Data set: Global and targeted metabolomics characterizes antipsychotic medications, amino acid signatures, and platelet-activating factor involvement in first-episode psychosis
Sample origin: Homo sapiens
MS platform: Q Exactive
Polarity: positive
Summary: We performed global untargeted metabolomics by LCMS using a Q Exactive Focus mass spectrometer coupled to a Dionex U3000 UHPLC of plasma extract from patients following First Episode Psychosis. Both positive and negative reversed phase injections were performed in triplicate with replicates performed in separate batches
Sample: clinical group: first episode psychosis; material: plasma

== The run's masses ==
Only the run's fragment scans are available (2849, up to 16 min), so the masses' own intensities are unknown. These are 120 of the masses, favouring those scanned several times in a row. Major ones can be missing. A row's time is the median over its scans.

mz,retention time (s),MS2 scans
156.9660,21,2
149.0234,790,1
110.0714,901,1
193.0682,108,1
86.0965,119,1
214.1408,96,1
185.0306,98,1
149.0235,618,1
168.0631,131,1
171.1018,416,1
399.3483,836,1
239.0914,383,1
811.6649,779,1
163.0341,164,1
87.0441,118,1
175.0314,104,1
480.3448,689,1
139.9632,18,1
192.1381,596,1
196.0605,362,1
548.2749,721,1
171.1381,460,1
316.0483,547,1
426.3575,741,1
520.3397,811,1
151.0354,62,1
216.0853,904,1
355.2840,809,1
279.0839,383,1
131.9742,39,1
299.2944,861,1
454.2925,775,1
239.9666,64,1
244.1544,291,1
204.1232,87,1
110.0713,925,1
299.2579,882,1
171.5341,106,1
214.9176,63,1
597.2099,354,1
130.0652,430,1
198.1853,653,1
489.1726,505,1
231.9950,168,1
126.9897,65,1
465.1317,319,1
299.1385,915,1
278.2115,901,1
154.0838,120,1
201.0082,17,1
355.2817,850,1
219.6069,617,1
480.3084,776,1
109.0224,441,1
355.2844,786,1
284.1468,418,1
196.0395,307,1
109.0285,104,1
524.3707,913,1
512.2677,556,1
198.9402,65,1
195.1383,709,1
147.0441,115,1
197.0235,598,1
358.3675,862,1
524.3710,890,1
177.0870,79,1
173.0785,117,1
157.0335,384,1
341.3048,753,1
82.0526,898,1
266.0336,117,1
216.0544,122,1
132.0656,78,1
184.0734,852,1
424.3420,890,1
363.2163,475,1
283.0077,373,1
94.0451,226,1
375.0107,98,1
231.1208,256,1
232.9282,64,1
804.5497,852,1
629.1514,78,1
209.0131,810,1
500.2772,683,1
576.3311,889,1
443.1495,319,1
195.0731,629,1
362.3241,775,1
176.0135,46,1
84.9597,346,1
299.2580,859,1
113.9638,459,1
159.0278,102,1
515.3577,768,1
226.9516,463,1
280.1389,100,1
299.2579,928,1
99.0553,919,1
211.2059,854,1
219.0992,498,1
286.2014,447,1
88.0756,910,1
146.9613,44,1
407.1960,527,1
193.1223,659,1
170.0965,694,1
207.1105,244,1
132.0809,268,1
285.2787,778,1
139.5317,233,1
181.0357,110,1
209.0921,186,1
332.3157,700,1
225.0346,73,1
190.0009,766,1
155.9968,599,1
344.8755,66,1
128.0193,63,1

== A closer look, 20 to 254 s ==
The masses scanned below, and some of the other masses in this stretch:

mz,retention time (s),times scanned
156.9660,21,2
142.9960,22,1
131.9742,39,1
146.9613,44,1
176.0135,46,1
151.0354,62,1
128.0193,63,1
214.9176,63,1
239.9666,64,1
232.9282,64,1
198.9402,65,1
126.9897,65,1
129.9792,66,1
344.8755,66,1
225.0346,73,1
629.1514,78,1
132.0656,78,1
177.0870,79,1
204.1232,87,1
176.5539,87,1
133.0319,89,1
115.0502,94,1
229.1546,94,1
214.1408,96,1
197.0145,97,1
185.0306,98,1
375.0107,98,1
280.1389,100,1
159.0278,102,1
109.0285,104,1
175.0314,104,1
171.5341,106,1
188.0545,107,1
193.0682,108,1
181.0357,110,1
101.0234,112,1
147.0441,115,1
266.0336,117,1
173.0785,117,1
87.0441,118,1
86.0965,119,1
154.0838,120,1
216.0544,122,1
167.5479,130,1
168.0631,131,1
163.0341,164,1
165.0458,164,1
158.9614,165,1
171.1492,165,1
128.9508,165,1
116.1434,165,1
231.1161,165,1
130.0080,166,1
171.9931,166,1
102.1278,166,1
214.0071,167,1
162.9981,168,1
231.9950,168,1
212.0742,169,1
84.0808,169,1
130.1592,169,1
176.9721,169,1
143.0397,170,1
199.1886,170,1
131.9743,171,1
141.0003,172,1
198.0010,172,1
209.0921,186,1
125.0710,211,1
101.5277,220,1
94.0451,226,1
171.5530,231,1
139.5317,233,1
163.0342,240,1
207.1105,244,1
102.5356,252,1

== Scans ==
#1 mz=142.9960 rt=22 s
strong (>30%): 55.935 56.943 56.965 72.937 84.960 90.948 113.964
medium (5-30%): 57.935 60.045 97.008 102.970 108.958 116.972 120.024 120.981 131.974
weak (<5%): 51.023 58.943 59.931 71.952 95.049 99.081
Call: Likely inorganic or metal-containing ion. Confidence 0.80.

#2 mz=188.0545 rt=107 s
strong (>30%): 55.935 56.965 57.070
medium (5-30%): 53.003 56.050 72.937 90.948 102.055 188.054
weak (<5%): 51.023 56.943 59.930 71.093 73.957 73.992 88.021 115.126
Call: Small ions: 102.055 C4H8NO2+, 57.070 C4H9+, 56.050 C3H6N+.

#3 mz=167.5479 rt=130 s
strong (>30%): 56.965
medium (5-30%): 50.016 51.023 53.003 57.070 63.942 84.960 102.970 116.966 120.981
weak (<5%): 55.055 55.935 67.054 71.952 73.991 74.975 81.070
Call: Likely inorganic or metal-containing ion. Confidence 0.80.

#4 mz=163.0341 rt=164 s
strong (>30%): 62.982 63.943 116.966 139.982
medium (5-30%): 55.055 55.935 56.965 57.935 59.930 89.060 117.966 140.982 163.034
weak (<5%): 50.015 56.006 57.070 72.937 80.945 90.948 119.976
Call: Likely inorganic or metal-containing ion. Confidence 0.80.

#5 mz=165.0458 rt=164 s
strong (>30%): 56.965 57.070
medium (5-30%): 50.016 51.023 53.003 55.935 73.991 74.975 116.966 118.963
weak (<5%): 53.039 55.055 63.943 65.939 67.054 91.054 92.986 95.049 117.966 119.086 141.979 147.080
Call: Small ions: 51.023 C4H3+.

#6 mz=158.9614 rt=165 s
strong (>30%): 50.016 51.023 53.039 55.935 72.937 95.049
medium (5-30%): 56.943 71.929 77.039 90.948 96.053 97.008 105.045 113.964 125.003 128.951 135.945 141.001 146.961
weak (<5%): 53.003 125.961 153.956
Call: Likely salt cluster ion. Confidence 0.97.

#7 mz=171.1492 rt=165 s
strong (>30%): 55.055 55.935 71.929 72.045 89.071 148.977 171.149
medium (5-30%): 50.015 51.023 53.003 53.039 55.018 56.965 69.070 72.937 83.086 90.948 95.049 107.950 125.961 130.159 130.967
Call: Fragment formulas: 89.071 C3H9N2O+, 83.086 C6H11+, 72.045 C3H6NO+, 69.070 C5H9+, 55.055 C4H7+, 53.039 C4H5+. Likely formula C9H18N2O ([M+H]+, ion C9H19N2O+).

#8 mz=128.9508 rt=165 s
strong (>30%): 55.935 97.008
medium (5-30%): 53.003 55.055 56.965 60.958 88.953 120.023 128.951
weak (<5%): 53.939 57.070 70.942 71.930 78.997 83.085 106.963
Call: Reads as iron adduct ion (FeC2H3NO2+). Confidence 0.97.

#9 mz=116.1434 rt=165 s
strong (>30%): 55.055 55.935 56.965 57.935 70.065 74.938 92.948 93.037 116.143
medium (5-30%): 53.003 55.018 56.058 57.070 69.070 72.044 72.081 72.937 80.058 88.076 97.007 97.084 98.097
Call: Neutral losses: C3H9N to 57.070. Small ions: 72.081 C4H10N+, 57.070 C4H9+.

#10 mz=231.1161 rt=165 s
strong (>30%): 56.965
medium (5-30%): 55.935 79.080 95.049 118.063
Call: Likely inorganic or metal-containing ion. This scan alone may not settle the call. Confidence 0.78.

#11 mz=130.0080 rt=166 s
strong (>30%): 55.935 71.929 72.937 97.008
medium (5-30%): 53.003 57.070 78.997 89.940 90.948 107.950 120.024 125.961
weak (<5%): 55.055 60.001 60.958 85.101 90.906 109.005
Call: Likely inorganic or metal-containing ion. Confidence 0.80.

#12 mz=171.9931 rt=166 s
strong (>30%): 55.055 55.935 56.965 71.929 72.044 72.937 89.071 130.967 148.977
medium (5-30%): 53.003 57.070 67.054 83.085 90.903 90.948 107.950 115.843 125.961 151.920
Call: Likely inorganic or metal-containing ion. Confidence 0.80.

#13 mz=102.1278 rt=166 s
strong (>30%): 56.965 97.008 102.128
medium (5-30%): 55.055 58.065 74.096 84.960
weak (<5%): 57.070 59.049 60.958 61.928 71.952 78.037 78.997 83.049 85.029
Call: Assigned ions: 74.096 C4H12N+, 58.065 C3H8N+, 55.055 C4H7+. Likely formula C6H15N ([M+H]+, ion C6H16N+). Much of the strong signal is not assigned to this ion.

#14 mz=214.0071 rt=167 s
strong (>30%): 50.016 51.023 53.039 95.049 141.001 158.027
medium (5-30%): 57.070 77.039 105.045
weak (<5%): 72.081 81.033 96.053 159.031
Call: No confident match or formula.

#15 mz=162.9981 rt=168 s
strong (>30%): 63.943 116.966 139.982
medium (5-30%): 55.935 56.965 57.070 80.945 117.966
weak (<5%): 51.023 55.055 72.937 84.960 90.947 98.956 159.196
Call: Likely inorganic or metal-containing ion. Confidence 0.80.

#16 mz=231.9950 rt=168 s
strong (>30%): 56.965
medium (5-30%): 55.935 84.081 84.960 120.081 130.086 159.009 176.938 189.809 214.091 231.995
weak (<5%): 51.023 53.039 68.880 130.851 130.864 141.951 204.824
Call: Likely inorganic or metal-containing ion. Confidence 0.80.

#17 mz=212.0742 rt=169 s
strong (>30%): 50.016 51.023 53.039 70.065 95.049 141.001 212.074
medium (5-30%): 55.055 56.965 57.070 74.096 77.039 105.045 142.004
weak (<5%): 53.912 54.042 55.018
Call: Assigned ions: 141.001 C6H5O2S+, 95.049 C6H7O+, 70.065 C4H8N+, 57.070 C4H9+, 53.039 C4H5+, 51.023 C4H3+. Best ion formula, uncertain: C10H14NO2S+. Confidence 0.54.
Possible structures for C10H13NO2S [M+H]+ (probability):
- 1-(benzenesulfonyl)pyrrolidine, O=S(=O)(c1ccccc1)N1CCCC1 (44%)
- none of these (56%)

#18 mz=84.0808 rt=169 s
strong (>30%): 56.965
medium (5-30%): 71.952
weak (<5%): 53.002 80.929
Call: Ion formula C5H10N+; adduct and structure open. This scan alone may not settle the call. Much of the strong signal is not assigned to this ion.

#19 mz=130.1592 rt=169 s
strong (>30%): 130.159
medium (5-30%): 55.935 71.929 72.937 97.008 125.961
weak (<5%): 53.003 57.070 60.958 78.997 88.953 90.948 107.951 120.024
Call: Best ion formula, uncertain: C8H20N+. This spectrum alone may not be enough to confirm it.

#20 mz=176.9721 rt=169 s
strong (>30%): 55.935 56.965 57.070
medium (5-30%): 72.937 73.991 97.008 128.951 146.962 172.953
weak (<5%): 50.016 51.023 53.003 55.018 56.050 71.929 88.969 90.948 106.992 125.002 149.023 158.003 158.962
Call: Likely inorganic or metal-containing ion. Confidence 0.80.

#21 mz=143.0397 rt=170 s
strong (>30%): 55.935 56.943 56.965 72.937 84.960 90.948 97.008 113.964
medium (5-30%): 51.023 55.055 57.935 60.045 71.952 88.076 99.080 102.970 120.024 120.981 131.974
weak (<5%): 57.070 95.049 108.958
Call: Unknown.

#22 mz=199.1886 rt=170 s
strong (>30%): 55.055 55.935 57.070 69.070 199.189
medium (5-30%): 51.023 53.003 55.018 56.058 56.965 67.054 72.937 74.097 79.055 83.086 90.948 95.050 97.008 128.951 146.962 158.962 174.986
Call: Small ions: 74.097 C4H12N+.

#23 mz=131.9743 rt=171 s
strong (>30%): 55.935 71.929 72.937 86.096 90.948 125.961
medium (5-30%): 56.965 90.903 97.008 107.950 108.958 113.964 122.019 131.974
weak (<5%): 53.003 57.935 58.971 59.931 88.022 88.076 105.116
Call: Likely inorganic or metal-containing ion. Confidence 0.80.

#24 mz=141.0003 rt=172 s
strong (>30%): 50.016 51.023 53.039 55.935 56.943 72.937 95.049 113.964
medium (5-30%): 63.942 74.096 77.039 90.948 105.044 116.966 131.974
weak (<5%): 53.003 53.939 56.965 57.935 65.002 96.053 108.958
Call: Ion formula C6H5O2S+; adduct and structure open. Much of the strong signal is not assigned to this ion.

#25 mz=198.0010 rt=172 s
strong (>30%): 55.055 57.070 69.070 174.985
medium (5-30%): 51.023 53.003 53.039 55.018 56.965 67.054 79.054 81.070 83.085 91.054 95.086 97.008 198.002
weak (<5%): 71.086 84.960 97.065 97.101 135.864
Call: No confident match or formula.

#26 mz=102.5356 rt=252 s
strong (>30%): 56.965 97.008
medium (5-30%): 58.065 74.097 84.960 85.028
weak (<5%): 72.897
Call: Unknown.

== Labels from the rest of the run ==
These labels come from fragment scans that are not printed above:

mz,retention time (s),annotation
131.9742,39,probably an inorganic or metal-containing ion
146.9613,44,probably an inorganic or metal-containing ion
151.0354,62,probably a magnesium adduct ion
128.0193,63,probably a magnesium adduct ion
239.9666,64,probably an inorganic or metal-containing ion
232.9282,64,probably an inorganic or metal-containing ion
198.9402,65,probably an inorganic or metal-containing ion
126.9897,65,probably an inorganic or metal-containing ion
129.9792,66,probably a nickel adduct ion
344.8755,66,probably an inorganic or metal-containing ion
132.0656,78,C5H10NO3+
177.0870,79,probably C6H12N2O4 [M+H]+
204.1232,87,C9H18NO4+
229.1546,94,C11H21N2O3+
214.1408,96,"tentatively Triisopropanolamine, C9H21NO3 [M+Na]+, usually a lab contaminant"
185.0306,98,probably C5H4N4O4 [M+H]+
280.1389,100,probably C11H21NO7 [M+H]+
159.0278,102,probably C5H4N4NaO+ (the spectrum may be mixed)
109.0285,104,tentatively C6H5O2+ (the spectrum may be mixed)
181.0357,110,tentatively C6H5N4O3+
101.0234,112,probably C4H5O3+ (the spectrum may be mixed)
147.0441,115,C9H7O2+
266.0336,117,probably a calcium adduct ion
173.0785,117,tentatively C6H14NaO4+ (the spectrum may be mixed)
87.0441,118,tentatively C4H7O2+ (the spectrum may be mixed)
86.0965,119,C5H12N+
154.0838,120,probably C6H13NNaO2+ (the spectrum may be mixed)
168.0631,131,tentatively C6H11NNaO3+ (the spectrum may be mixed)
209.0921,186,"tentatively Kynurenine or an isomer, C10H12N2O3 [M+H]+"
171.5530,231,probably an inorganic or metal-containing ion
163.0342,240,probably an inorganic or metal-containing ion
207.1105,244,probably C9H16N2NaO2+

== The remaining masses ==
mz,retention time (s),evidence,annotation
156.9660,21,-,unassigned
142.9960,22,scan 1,probably an inorganic or metal-containing ion
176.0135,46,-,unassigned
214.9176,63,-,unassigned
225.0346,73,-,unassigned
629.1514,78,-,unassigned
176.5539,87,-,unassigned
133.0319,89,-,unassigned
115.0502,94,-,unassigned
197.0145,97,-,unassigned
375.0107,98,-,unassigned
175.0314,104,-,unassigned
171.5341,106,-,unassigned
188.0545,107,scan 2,unassigned
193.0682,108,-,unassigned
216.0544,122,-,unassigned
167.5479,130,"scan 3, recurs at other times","probably an inorganic or metal-containing ion (perhaps background, or a peak's tail)"
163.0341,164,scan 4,probably an inorganic or metal-containing ion
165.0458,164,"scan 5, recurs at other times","unassigned (perhaps background, or a peak's tail)"
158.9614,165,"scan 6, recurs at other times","probably a salt cluster ion (perhaps background, or a peak's tail)"
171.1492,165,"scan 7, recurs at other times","probably C9H18N2O [M+H]+ (perhaps background, or a peak's tail)"
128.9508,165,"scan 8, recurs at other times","probably an iron adduct ion (perhaps background, or a peak's tail)"
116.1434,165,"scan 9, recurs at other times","unassigned (perhaps background, or a peak's tail)"
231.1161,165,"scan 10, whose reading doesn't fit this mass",unassigned
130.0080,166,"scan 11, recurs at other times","probably an inorganic or metal-containing ion (perhaps background, or a peak's tail)"
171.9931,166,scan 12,probably an inorganic or metal-containing ion
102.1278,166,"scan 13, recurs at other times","probably C6H15N [M+H]+ (the spectrum may be mixed) (perhaps background, or a peak's tail)"
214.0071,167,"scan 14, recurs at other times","unassigned (perhaps background, or a peak's tail)"
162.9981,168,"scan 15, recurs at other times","probably an inorganic or metal-containing ion (perhaps background, or a peak's tail)"
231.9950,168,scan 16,probably an inorganic or metal-containing ion
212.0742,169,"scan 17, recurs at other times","tentatively C10H14NO2S+ (perhaps background, or a peak's tail)"
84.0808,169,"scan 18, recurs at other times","probably C5H10N+ (the spectrum may be mixed) (perhaps background, or a peak's tail)"
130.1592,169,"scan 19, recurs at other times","tentatively C8H20N+ (perhaps background, or a peak's tail)"
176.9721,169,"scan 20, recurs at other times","probably an inorganic or metal-containing ion (perhaps background, or a peak's tail)"
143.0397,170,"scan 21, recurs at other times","unassigned (perhaps background, or a peak's tail)"
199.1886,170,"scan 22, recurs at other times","unassigned (perhaps background, or a peak's tail)"
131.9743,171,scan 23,probably an inorganic or metal-containing ion
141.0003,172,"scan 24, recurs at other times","probably C6H5O2S+ (the spectrum may be mixed) (perhaps background, or a peak's tail)"
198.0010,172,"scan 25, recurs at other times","unassigned (perhaps background, or a peak's tail)"
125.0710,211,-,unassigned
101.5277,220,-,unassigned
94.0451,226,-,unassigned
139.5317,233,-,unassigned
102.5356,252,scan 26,unassigned